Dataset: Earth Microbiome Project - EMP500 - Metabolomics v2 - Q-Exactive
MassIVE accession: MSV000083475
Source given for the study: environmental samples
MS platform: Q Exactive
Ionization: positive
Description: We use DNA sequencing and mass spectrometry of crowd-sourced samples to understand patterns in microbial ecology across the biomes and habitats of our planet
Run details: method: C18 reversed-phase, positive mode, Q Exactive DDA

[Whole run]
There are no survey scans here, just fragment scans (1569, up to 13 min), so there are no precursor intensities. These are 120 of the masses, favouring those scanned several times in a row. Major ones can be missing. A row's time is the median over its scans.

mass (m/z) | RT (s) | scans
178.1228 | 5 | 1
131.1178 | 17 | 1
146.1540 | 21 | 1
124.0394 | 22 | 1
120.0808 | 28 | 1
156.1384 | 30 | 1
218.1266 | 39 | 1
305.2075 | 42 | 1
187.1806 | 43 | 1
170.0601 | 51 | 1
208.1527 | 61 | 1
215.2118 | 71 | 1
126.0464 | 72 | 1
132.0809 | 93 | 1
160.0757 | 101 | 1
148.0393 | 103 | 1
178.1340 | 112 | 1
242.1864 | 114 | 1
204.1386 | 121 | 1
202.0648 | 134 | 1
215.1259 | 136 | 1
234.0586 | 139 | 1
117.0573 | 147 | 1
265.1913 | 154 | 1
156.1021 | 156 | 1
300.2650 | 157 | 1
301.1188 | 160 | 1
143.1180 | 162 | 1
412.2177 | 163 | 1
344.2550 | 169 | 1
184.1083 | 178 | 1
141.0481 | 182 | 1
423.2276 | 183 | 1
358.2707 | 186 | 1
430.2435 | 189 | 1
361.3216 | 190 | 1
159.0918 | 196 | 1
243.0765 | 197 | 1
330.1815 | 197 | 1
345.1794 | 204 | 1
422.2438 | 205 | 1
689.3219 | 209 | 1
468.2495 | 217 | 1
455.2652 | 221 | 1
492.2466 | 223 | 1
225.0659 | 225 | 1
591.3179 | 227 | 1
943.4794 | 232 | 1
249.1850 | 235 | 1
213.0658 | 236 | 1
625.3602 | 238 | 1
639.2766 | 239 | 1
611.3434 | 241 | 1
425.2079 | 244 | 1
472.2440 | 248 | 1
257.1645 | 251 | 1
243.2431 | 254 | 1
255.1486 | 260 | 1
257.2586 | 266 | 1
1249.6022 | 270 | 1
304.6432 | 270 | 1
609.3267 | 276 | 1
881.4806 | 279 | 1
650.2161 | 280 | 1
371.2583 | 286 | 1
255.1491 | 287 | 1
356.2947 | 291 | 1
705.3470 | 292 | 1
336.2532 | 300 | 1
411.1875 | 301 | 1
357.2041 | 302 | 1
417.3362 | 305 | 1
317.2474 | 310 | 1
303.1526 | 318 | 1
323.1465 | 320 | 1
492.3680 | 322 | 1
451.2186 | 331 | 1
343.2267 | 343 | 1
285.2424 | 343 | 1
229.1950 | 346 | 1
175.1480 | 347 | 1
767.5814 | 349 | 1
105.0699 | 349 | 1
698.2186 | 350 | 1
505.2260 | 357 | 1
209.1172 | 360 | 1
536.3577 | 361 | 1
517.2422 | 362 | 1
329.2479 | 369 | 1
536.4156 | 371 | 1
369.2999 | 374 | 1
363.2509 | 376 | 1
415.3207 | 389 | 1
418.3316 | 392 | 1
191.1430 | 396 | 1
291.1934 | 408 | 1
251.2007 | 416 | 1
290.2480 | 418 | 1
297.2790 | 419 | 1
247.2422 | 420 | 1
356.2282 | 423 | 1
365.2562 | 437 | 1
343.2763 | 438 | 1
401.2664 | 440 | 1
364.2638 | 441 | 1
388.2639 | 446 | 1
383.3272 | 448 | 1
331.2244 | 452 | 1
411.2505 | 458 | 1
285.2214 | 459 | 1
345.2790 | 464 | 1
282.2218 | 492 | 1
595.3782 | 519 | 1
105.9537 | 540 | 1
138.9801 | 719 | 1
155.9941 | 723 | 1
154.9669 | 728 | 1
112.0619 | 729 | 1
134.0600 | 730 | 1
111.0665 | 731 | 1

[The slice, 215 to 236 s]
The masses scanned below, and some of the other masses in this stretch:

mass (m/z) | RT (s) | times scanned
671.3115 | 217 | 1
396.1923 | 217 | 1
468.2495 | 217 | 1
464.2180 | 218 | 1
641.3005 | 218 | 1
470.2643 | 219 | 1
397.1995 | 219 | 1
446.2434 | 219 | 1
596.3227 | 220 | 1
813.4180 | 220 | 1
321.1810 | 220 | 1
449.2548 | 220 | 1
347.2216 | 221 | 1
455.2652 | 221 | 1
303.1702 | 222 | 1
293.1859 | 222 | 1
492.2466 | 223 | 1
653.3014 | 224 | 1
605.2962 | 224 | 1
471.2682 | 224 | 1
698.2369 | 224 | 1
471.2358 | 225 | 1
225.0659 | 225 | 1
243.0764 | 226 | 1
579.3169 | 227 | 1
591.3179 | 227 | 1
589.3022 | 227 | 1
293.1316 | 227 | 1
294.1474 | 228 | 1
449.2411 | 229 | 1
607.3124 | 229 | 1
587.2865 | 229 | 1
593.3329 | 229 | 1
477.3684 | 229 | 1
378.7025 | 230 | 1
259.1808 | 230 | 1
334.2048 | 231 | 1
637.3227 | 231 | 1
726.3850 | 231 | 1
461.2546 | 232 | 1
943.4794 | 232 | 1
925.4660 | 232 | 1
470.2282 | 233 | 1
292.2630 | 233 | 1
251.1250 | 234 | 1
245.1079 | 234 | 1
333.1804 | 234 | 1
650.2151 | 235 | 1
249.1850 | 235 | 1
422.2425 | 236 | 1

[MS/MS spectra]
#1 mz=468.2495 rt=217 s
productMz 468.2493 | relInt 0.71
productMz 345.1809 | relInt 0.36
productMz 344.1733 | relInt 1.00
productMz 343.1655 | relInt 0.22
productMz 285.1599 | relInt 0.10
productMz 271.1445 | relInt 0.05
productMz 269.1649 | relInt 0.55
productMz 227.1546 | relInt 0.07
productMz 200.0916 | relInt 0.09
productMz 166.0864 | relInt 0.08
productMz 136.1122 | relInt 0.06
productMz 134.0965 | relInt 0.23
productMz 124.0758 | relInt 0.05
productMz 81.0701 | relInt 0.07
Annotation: Ion formula probably C26H34N3O5+. Confidence 0.53.
Peaks:
- m/z 81.0701 C6H9+
- m/z 124.0758 C7H10NO+
- m/z 134.0965 C9H12N+
- m/z 136.1122 C9H14N+
- m/z 166.0864 C9H12NO2+
- m/z 200.0916 C9H14NO4+
- m/z 227.1546 C15H19N2+
- m/z 269.1649 C17H21N2O+
- m/z 271.1445 C16H19N2O2+
- m/z 285.1599 C17H21N2O2+
- m/z 343.1655 C19H23N2O4+
- m/z 344.1733 C19H24N2O4+•
- m/z 345.1809 C19H25N2O4+
- m/z 468.2493 C26H34N3O5+ (precursor)

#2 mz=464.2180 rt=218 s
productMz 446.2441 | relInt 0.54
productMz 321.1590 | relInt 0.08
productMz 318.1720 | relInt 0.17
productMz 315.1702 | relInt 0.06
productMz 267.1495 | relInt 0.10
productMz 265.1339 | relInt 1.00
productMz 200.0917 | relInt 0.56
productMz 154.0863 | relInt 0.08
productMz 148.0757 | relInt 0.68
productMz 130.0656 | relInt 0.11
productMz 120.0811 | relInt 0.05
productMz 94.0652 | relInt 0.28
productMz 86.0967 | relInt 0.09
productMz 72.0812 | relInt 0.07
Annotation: Candidate ion formulas, none certain: C26H30N3O5+ 0.68. If right, neutral C26H29N3O5, [M+H]+. If C26H30N3O5+: assigned ions: 321.1590 C20H21N2O2+, 315.1702 C18H23N2O3+, 267.1495 C17H19N2O+, 265.1339 C17H17N2O+, 200.0917 C9H14NO4+, 154.0863 C8H12NO2+, 148.0757 C9H10NO+, 130.0656 C9H8N+, 120.0811 C8H10N+, 94.0652 C6H8N+, 86.0967 C5H12N+, 72.0812 C4H10N+.

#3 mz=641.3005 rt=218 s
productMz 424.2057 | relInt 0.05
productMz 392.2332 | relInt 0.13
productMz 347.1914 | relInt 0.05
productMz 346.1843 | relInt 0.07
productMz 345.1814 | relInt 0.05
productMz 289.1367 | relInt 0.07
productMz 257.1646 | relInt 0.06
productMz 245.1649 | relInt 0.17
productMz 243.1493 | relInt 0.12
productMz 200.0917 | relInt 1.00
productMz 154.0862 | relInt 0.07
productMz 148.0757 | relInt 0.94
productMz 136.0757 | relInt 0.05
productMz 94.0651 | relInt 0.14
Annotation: Fragments with one fitting formula: 154.0862 C8H12NO2+, 94.0651 C6H8N+. Candidate ion formulas, none certain: C33H45N4O7S+ 0.11.

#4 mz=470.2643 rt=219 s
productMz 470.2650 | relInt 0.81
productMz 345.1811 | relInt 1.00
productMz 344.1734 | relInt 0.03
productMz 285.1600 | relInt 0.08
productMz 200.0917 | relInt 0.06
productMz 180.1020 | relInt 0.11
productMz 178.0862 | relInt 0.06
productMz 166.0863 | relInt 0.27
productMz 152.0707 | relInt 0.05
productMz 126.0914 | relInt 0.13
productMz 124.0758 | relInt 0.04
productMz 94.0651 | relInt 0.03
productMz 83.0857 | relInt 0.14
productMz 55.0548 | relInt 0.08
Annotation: Ion formula probably C26H36N3O5+. May be an in-source fragment. Confidence 0.74.
Peaks:
- m/z 55.0548 C4H7+
- m/z 83.0857 C6H11+
- m/z 126.0914 C7H12NO+
- m/z 152.0707 C8H10NO2+
- m/z 166.0863 C9H12NO2+
- m/z 178.0862 C10H12NO2+
- m/z 180.1020 C10H14NO2+
- m/z 200.0917 C9H14NO4+
- m/z 285.1600 C17H21N2O2+
- m/z 345.1811 C19H25N2O4+
- m/z 470.2650 C26H36N3O5+ (precursor)

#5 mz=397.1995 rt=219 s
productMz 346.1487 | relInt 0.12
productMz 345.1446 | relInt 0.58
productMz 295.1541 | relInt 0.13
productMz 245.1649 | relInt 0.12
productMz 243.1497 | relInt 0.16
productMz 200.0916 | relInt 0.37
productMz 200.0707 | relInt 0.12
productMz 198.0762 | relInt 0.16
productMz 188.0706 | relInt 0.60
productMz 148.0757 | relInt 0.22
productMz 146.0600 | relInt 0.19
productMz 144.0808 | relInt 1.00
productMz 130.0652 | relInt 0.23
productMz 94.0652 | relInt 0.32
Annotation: Fragments with one fitting formula: 144.0808 C10H10N+, 130.0652 C9H8N+, 94.0652 C6H8N+. Often a marker: 130.0652 (indole methylene); isomers are possible.

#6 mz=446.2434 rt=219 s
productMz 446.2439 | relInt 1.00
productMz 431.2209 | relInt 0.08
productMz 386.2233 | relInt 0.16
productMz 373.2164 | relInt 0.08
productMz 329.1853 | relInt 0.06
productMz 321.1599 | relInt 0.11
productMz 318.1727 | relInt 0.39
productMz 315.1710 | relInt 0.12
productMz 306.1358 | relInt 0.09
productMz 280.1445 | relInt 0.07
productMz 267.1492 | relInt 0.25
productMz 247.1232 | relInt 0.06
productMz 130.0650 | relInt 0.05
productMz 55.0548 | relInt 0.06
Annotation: Mass differences fit C2H4O2 to 386.2233. Candidate ion formulas, none certain: C27H32N3O3+ 0.63. If right, neutral C27H31N3O3, [M+H]+. If C27H32N3O3+: fragment formulas: 386.2233 C25H28N3O+, 373.2164 C26H29O2+, 329.1853 C19H25N2O3+, 321.1599 C20H21N2O2+, 315.1710 C18H23N2O3+, 280.1445 C17H18N3O+, 267.1492 C17H19N2O+, 247.1232 C17H15N2+, 130.0650 C9H8N+, 55.0548 C4H7+.

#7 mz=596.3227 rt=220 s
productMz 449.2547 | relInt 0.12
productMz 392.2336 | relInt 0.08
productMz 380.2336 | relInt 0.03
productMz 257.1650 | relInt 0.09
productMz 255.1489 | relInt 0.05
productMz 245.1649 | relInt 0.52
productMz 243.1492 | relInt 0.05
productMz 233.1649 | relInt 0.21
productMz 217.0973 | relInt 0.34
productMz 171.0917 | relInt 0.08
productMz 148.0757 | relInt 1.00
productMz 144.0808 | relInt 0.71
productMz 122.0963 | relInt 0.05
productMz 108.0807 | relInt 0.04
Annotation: Fragments with one fitting formula: 171.0917 C11H11N2+, 144.0808 C10H10N+.

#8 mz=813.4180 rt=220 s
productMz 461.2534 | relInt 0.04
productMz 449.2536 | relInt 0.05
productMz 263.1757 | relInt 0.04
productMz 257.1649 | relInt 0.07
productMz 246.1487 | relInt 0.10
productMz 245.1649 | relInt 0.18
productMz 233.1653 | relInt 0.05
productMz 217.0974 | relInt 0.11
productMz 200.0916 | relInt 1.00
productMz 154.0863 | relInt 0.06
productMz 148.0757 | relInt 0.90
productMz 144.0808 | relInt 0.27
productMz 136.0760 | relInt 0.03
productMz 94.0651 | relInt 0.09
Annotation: Fragments with one fitting formula: 154.0863 C8H12NO2+, 144.0808 C10H10N+, 94.0651 C6H8N+.

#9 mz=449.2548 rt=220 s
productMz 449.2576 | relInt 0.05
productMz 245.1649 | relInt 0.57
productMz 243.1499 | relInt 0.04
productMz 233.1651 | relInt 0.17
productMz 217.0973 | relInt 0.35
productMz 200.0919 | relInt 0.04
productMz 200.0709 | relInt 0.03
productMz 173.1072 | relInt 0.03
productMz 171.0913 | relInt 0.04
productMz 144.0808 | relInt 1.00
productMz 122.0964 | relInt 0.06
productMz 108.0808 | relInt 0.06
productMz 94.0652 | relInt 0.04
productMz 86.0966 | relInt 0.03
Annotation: Candidate ion formulas, none certain: C26H33N4O3+ 0.70. If right, neutral C26H32N4O3, [M+H]+. If C26H33N4O3+: fragments: 245.1649 C15H21N2O+, 233.1651 C14H21N2O+, 217.0973 C12H13N2O2+, 171.0913 C11H11N2+, 144.0808 C10H10N+, 122.0964 C8H12N+, 108.0808 C7H10N+, 94.0652 C6H8N+.

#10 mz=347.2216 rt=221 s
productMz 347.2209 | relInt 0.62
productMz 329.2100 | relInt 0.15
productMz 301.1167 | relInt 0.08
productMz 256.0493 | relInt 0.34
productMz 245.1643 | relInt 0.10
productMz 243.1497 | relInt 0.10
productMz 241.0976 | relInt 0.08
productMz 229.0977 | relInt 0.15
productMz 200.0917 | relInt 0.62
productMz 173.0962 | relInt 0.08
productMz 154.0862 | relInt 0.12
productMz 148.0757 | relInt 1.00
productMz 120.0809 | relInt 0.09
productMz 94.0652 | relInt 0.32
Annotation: Ion formula probably C21H31O4+. Much of the strong signal is not assigned to this ion.

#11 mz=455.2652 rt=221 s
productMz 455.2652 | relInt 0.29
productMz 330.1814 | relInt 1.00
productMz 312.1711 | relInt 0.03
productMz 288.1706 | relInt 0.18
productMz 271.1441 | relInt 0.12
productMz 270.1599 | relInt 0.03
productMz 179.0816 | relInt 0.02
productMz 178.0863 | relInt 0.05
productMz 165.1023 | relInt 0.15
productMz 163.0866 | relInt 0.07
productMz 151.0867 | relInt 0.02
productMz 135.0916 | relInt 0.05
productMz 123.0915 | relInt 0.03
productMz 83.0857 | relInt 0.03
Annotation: The ion is C25H35N4O4+. Confidence 0.91.
Peaks:
- m/z 135.0916 C8H11N2+
- m/z 163.0866 C9H11N2O+
- m/z 165.1023 C9H13N2O+
- m/z 178.0863 C10H12NO2+
- m/z 271.1441 C16H19N2O2+
- m/z 288.1706 C16H22N3O2+
- m/z 330.1814 C18H24N3O3+
- m/z 455.2652 C25H35N4O4+ (precursor)

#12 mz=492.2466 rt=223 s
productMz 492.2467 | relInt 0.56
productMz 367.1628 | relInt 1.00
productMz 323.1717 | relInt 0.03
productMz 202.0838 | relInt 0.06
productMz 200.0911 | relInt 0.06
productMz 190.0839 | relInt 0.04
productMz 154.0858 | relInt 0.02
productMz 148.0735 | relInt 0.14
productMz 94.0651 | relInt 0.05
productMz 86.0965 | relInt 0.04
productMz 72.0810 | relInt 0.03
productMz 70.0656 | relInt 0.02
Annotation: Ion formula probably C26H35N3NaO5+. Confidence 0.51.
Peaks:
- m/z 86.0965 C5H12N+
- m/z 94.0651 C6H8N+
- m/z 148.0735 C7H11NNaO+
- m/z 190.0839 C9H13NNaO2+
- m/z 200.0911 C9H14NO4+
- m/z 202.0838 C10H13NNaO2+
- m/z 367.1628 C19H24N2NaO4+
- m/z 492.2467 C26H35N3NaO5+ (precursor)

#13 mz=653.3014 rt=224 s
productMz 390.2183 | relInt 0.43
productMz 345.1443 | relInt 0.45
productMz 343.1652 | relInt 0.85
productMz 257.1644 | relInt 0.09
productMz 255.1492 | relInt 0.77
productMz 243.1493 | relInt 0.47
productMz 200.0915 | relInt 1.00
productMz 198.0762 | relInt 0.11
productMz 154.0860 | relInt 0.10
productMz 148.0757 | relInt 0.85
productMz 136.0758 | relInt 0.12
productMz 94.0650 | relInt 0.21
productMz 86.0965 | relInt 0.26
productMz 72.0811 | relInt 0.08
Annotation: Fragments with one fitting formula: 154.0860 C8H12NO2+, 136.0758 C8H10NO+, 94.0650 C6H8N+, 86.0965 C5H12N+, 72.0811 C4H10N+. Often a marker: 86.0965 (leucine or isoleucine immonium); isomers are possible.

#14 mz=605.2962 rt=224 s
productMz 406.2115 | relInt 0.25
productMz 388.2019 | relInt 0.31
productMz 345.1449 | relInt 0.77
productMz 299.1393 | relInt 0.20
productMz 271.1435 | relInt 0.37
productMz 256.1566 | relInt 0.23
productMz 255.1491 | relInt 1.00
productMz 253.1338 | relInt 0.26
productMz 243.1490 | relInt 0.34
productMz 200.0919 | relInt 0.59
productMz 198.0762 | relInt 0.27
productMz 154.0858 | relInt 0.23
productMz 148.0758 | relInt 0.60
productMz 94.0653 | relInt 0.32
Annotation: C33H41N4O7+; most likely C33H40N4O7 as [M+H]+. No structure assigned. Confidence 0.95. Likely class: Tetrapyrroles and derivatives.
Peaks:
- m/z 94.0653 C6H8N+
- m/z 148.0758 C9H10NO+
- m/z 154.0858 C8H12NO2+
- m/z 198.0762 C9H12NO4+
- m/z 200.0919 C9H14NO4+
- m/z 243.1490 C15H19N2O+
- m/z 253.1338 C16H17N2O+
- m/z 255.1491 C16H19N2O+
- m/z 256.1566 C16H20N2O+•
- m/z 271.1435 C16H19N2O2+
- m/z 299.1393 C17H19N2O3+
- m/z 345.1449 C18H21N2O5+
- m/z 388.2019 C24H26N3O2+
- m/z 406.2115 C24H28N3O3+

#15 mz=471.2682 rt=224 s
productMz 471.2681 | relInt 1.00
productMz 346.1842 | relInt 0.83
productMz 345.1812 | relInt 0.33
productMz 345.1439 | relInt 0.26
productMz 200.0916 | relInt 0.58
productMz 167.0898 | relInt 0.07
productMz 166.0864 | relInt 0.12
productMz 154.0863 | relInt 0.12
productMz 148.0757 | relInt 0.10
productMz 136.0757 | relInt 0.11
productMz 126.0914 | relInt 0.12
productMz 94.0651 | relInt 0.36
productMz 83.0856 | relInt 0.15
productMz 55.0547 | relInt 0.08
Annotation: Fragments with one fitting formula: 166.0864 C9H12NO2+, 154.0863 C8H12NO2+, 136.0757 C8H10NO+, 126.0914 C7H12NO+, 94.0651 C6H8N+, 83.0856 C6H11+, 55.0547 C4H7+.

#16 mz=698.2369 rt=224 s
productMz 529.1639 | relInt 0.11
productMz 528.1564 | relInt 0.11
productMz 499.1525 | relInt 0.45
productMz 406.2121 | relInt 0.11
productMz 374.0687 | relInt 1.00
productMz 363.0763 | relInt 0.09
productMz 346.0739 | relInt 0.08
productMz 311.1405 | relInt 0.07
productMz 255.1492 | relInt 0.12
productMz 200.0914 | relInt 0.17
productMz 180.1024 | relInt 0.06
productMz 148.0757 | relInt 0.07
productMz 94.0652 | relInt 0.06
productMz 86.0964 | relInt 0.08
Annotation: Fragments with one fitting formula: 94.0652 C6H8N+, 86.0964 C5H12N+.

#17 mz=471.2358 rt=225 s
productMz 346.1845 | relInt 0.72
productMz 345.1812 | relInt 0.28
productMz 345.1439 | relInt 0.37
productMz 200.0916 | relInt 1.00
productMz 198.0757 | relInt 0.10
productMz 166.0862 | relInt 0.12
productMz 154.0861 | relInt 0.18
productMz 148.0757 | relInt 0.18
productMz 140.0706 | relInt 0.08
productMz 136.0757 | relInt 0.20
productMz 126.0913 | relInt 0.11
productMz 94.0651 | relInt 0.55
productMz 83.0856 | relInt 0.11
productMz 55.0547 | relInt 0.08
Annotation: Fragments with one fitting formula: 154.0861 C8H12NO2+, 140.0706 C7H10NO2+, 136.0757 C8H10NO+, 126.0913 C7H12NO+, 94.0651 C6H8N+, 83.0856 C6H11+, 55.0547 C4H7+. Often a marker: 136.0757 (tyrosine immonium); isomers are possible.

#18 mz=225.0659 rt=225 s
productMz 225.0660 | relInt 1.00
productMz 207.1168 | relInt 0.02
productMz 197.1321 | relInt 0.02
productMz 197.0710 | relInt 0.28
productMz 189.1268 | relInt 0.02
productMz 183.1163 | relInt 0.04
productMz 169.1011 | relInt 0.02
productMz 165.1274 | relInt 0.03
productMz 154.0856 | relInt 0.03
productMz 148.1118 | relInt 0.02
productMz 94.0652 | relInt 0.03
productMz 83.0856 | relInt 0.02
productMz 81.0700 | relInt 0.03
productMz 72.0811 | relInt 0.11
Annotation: C13H9N2O2+; most likely C13H8N2O2 as [M+H]+. No structure assigned. Confidence 0.70.
Peaks:
- m/z 197.0710 C12H9N2O+ loss of CO
- m/z 225.0660 C13H9N2O2+ (precursor)

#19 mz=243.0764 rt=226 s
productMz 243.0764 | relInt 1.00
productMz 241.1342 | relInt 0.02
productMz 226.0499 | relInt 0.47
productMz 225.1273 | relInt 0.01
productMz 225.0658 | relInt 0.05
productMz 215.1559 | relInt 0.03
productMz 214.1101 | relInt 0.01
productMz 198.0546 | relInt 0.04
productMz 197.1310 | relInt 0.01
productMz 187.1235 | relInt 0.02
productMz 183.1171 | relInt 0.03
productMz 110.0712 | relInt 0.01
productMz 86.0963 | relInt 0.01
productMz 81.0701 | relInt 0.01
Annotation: Ion formula probably C13H11N2O3+. This ion alone may not settle the call. Confidence 0.73.
Peaks:
- m/z 198.0546 C12H8NO2+ loss of CH3NO
- m/z 225.0658 C13H9N2O2+ loss of H2O
- m/z 226.0499 C13H8NO3+ loss of NH3
- m/z 243.0764 C13H11N2O3+ (precursor)

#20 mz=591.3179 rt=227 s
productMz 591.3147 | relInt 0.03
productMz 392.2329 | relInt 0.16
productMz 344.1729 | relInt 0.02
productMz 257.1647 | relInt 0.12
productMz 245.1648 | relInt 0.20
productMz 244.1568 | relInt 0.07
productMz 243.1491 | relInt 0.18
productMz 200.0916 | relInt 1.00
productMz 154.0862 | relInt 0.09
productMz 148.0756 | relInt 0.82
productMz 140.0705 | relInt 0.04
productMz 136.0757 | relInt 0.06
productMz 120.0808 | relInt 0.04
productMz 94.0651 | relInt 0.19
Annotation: C33H43N4O6+; most likely C33H42N4O6 as [M+H]+. No structure assigned. Confidence 0.71. Likely class: Tetrapyrroles and derivatives.
Peaks:
- m/z 94.0651 C6H8N+
- m/z 136.0757 C8H10NO+
- m/z 140.0705 C7H10NO2+
- m/z 148.0756 C9H10NO+
- m/z 154.0862 C8H12NO2+
- m/z 200.0916 C9H14NO4+
- m/z 243.1491 C15H19N2O+
- m/z 245.1648 C15H21N2O+
- m/z 257.1647 C16H21N2O+
- m/z 392.2329 C24H30N3O2+
- m/z 591.3147 C33H43N4O6+ (precursor)

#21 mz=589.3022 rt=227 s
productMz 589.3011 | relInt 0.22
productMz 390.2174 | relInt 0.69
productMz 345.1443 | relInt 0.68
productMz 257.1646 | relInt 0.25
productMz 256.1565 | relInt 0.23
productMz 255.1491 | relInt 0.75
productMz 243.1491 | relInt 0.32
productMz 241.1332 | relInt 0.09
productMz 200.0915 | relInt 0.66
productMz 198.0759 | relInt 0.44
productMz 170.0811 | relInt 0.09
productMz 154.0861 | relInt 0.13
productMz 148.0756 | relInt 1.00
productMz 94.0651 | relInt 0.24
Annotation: [M+H]+ of C33H40N4O6; a weak lead is C=CC1=C(C)C(=O)NC1Cc1[nH]c(Cc2[nH]c3c(c2C)C(=O)CC3=C2NC(C(=O)O)C(C)C2CCC(=O)O)c(CC)c1C or something close to it. Confidence 0.51. Likely class: Tetrapyrroles and derivatives.
Possible structures for C33H40N4O6 [M+H]+ (probability):
- C=CC1=C(C)C(=O)NC1Cc1[nH]c(Cc2[nH]c3c(c2C)C(=O)CC3=C2NC(C(=O)O)C(C)C2CCC(=O)O)c(CC)c1C, p=0.22
- C=CC1=C(C)C(=O)NC1Cc1[nH]c(Cc2[nH]c3c(c2C)C(=O)CC3=C2NC(CC(=O)O)C(C)C2CC(=O)O)c(CC)c1C, p=0.04
- not listed, p=0.74
Peaks:
- m/z 94.0651 C6H8N+
- m/z 148.0756 C9H10NO+
- m/z 154.0861 C8H12NO2+
- m/z 170.0811 C8H12NO3+
- m/z 198.0759 C9H12NO4+
- m/z 200.0915 C9H14NO4+
- m/z 241.1332 C15H17N2O+
- m/z 243.1491 C15H19N2O+
- m/z 255.1491 C16H19N2O+
- m/z 256.1565 C16H20N2O+•
- m/z 257.1646 C16H21N2O+
- m/z 345.1443 C18H21N2O5+
- m/z 390.2174 C24H28N3O2+
- m/z 589.3011 C33H41N4O6+ (precursor)

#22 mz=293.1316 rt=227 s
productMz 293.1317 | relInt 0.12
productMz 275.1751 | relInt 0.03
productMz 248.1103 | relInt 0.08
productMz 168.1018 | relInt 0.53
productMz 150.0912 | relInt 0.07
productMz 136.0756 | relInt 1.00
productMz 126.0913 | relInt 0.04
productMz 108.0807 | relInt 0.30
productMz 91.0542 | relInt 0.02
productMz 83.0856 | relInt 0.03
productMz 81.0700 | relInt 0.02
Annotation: Ion formula probably C15H21N2O2S+. Confidence 0.53.
Peaks:
- m/z 108.0807 C7H10N+
- m/z 136.0756 C8H10NO+
- m/z 150.0912 C9H12NO+
- m/z 168.1018 C9H14NO2+
- m/z 248.1103 C14H18NOS+ loss of CH3NO
- m/z 293.1317 C15H21N2O2S+ (precursor)

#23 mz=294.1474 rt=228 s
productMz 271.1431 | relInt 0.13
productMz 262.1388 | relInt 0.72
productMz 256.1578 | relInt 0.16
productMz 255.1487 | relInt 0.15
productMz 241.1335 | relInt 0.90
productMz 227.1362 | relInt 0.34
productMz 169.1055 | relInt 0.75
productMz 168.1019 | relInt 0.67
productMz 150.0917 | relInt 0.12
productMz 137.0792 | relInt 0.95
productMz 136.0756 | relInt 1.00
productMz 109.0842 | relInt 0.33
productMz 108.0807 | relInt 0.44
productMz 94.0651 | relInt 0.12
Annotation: Fragments with one fitting formula: 150.0917 C9H12NO+, 136.0756 C8H10NO+, 108.0807 C7H10N+, 94.0651 C6H8N+. Often a marker: 136.0756 (tyrosine immonium); isomers are possible.

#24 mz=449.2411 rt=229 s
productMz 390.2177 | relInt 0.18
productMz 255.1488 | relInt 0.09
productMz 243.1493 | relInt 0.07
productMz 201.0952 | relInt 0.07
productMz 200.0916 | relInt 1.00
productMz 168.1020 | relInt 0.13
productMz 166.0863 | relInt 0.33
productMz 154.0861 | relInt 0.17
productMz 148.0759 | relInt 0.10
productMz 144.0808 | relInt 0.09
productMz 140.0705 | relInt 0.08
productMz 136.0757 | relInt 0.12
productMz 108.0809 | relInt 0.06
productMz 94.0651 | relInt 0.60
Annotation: Fragments with one fitting formula: 168.1020 C9H14NO2+, 166.0863 C9H12NO2+, 154.0861 C8H12NO2+, 144.0808 C10H10N+, 140.0705 C7H10NO2+, 136.0757 C8H10NO+, 108.0809 C7H10N+, 94.0651 C6H8N+. Candidate ion formulas, none certain: C25H34N2NaO4+ 0.10.

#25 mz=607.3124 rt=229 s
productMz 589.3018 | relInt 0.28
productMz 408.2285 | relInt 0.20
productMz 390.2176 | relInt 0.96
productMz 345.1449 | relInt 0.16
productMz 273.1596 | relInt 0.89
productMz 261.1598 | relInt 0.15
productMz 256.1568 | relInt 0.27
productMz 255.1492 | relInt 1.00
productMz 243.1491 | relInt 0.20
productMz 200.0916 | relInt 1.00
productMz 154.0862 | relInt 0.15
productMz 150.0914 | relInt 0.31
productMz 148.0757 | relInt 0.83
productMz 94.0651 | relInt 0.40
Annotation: [M+H]+ of C33H42N4O7; a weak lead is C=CC1=C(C)C(Cc2[nH]c(Cc3[nH]c(C=C4NC(=O)C(C)C4CC)c(C)c3CC(O)C(=O)O)c(CCC(=O)O)c2C)NC1=O or something close to it. Confidence 0.52. Likely class: Tetrapyrroles and derivatives.
Peaks:
- m/z 94.0651 C6H8N+
- m/z 148.0757 C9H10NO+
- m/z 150.0914 C9H12NO+
- m/z 154.0862 C8H12NO2+
- m/z 200.0916 C9H14NO4+
- m/z 243.1491 C15H19N2O+
- m/z 255.1492 C16H19N2O+
- m/z 256.1568 C16H20N2O+•
- m/z 261.1598 C15H21N2O2+
- m/z 273.1596 C16H21N2O2+
- m/z 345.1449 C18H21N2O5+
- m/z 390.2176 C24H28N3O2+
- m/z 408.2285 C24H30N3O3+
- m/z 589.3018 C33H41N4O6+ loss of H2O

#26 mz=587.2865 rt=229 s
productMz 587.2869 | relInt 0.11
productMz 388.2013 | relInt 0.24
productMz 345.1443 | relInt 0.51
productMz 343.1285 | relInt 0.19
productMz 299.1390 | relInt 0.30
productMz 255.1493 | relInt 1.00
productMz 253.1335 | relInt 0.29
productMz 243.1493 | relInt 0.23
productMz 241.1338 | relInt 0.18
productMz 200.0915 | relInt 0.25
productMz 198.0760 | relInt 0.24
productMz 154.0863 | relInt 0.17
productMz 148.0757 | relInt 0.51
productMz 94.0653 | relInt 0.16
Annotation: C33H39N4O6+; most likely C33H38N4O6 as [M+H]+. No structure assigned. Confidence 0.93. Likely class: Tetrapyrroles and derivatives.
Peaks:
- m/z 94.0653 C6H8N+
- m/z 148.0757 C9H10NO+
- m/z 154.0863 C8H12NO2+
- m/z 198.0760 C9H12NO4+
- m/z 200.0915 C9H14NO4+
- m/z 241.1338 C15H17N2O+
- m/z 243.1493 C15H19N2O+
- m/z 253.1335 C16H17N2O+
- m/z 255.1493 C16H19N2O+
- m/z 299.1390 C17H19N2O3+
- m/z 343.1285 C18H19N2O5+
- m/z 345.1443 C18H21N2O5+
- m/z 388.2013 C24H26N3O2+
- m/z 587.2869 C33H39N4O6+ (precursor)

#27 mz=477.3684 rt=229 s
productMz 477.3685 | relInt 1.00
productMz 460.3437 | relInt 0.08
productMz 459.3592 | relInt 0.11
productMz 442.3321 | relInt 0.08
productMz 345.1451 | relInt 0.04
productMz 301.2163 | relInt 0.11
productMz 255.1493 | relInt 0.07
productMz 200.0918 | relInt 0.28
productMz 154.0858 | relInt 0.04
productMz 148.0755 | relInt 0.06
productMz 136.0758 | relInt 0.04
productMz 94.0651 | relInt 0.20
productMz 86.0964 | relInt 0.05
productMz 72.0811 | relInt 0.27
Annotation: C28H49N2O4+; most likely C28H48N2O4 as [M+H]+. No structure assigned. Confidence 0.82. Likely class: Steroids and steroid derivatives.
Possible structures for C28H48N2O4 [M+H]+ (probability):
- CC(CCC(=O)NCCCCN)C1CCC2C3C(O)CC4CC(O)CCC4(C)C3CC(=O)C12C (in silico), p=0.10
- CC(CCC(=O)NCCCCN)C1CCC2C3C(=O)C(O)C4CC(O)CCC4(C)C3CCC12C (in silico), p=0.08
- not listed, p=0.82
Peaks:
- m/z 72.0811 C4H10N+
- m/z 86.0964 C5H12N+
- m/z 94.0651 C6H8N+
- m/z 136.0758 C8H10NO+
- m/z 148.0755 C9H10NO+
- m/z 154.0858 C8H12NO2+
- m/z 200.0918 C9H14NO4+
- m/z 255.1493 C16H19N2O+
- m/z 301.2163 C20H29O2+
- m/z 442.3321 C28H44NO3+ loss of H2O + NH3
- m/z 459.3592 C28H47N2O3+ loss of H2O
- m/z 460.3437 C28H46NO4+ loss of NH3
- m/z 477.3685 C28H49N2O4+ (precursor)

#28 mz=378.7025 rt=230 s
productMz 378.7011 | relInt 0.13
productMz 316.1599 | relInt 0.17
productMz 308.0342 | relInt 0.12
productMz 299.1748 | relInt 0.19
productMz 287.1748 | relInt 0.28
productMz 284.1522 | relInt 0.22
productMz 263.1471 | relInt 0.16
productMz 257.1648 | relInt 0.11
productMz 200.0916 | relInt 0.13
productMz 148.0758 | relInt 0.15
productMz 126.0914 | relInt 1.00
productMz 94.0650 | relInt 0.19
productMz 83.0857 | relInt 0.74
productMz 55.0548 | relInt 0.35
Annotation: Fragments with one fitting formula: 126.0914 C7H12NO+, 94.0650 C6H8N+, 83.0857 C6H11+, 55.0548 C4H7+.

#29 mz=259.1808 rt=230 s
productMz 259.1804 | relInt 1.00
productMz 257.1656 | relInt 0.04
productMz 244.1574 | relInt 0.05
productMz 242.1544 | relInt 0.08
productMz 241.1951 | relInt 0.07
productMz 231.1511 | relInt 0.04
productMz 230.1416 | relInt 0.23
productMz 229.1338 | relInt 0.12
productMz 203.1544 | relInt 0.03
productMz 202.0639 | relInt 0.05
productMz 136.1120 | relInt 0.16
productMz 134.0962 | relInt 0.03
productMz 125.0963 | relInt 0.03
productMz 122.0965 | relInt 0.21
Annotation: C16H23N2O+; most likely C16H22N2O as [M+H]+. No structure assigned. Confidence 0.79.
Peaks:
- m/z 122.0965 C8H12N+
- m/z 125.0963 C8H13O+
- m/z 134.0962 C9H12N+
- m/z 136.1120 C9H14N+
- m/z 203.1544 C13H19N2+ loss of C3H4O
- m/z 229.1338 C14H17N2O+ loss of C2H6
- m/z 230.1416 C14H18N2O+•
- m/z 242.1544 C16H20NO+ loss of NH3
- m/z 244.1574 C15H20N2O+•
- m/z 259.1804 C16H23N2O+ (precursor)

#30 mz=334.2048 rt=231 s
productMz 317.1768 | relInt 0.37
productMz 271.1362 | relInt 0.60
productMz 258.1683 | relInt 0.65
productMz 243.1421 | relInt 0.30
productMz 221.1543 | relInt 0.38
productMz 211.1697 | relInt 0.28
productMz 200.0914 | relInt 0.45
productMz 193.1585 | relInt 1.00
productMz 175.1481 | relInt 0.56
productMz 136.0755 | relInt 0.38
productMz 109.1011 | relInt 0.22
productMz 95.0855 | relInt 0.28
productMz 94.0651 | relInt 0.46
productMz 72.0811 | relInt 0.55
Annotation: The ion is C16H32NO4S+. Confidence 0.98.
Peaks:
- m/z 95.0855 C7H11+
- m/z 109.1011 C8H13+
- m/z 175.1481 C13H19+
- m/z 193.1585 C13H21O+
- m/z 200.0914 C9H14NO4+
- m/z 211.1697 C13H23O2+
- m/z 221.1543 C14H21O2+
- m/z 243.1421 C13H23O2S+ loss of C3H9NO2
- m/z 271.1362 C14H23O3S+

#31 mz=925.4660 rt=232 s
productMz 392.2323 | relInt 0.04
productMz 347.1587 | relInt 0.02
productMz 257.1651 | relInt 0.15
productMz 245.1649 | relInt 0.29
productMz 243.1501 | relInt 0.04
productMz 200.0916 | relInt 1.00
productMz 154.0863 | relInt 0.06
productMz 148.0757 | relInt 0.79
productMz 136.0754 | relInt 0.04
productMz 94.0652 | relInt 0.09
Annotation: Fragments with one fitting formula: 154.0863 C8H12NO2+, 94.0652 C6H8N+.

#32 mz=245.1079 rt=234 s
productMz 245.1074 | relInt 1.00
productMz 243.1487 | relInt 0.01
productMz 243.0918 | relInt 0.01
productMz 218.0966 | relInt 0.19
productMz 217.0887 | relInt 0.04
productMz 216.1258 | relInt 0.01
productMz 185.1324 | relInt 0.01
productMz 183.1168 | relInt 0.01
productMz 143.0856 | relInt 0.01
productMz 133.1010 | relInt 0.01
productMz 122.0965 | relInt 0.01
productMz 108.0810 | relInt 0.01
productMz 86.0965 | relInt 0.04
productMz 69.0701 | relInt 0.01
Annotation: C17H13N2+; most likely C17H12N2 as [M+H]+. No structure assigned. Confidence 0.92.
Peaks:
- m/z 217.0887 C16H11N+•
- m/z 218.0966 C16H12N+ loss of HCN
- m/z 245.1074 C17H13N2+ (precursor)

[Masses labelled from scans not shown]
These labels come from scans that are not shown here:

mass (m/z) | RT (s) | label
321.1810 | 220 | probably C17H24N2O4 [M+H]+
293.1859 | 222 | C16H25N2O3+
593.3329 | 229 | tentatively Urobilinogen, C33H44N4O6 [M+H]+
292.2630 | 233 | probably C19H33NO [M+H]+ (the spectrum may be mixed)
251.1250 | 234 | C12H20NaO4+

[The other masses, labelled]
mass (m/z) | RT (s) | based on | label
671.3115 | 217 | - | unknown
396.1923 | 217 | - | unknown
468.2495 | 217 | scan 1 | tentatively C26H34N3O5+
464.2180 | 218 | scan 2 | unknown
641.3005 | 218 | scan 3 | unknown
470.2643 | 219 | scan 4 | tentatively C26H36N3O5+
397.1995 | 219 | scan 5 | unknown
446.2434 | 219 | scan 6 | unknown
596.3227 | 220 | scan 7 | unknown
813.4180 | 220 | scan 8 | unknown
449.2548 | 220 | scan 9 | unknown
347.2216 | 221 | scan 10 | tentatively C21H31O4+ (the spectrum may be mixed)
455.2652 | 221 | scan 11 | C25H35N4O4+
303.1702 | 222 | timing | probably [M+H-H2O]+ of the molecule that gives 321.1810 (C17H24N2O4)
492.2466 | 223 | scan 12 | tentatively C26H35N3NaO5+
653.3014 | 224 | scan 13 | unknown
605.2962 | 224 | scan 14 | probably C33H40N4O7 [M+H]+
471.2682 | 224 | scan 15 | unknown
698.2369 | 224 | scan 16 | unknown
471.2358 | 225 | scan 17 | unknown
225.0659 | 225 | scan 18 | probably C13H8N2O2 [M+H]+
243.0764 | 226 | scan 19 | tentatively C13H11N2O3+
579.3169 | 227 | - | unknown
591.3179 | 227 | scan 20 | probably C33H42N4O6 [M+H]+
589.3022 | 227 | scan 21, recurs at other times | tentatively C=CC1=C(C)C(=O)NC1Cc1[nH]c(Cc2[nH]c3c(c2C)C(=O)CC3=C2NC(C(=O)O)C(C)C2CCC(=O)O)c(CC)c1C or an isomer, C33H40N4O6 [M+H]+ (perhaps background, or a peak's tail)
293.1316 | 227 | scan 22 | tentatively C15H21N2O2S+
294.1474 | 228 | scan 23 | unknown
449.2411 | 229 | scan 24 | unknown
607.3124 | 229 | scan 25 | tentatively C=CC1=C(C)C(Cc2[nH]c(Cc3[nH]c(C=C4NC(=O)C(C)C4CC)c(C)c3CC(O)C(=O)O)c(CCC(=O)O)c2C)NC1=O or an isomer, C33H42N4O7 [M+H]+
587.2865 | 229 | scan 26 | probably C33H38N4O6 [M+H]+
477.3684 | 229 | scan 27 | probably C28H48N2O4 [M+H]+
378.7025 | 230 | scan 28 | unknown
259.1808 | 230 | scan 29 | probably C16H22N2O [M+H]+
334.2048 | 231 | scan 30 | C16H32NO4S+
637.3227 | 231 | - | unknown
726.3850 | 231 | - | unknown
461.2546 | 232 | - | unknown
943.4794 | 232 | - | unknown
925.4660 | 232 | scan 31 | unknown
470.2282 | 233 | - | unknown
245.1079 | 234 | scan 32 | probably C17H12N2 [M+H]+
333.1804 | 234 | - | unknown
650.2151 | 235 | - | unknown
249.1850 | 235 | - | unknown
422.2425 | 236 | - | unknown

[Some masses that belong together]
- At 220 s, 2 masses probably come from one molecule, C17H24N2O4: 321.1810 [M+H]+ and 303.1702 [M+H-H2O]+.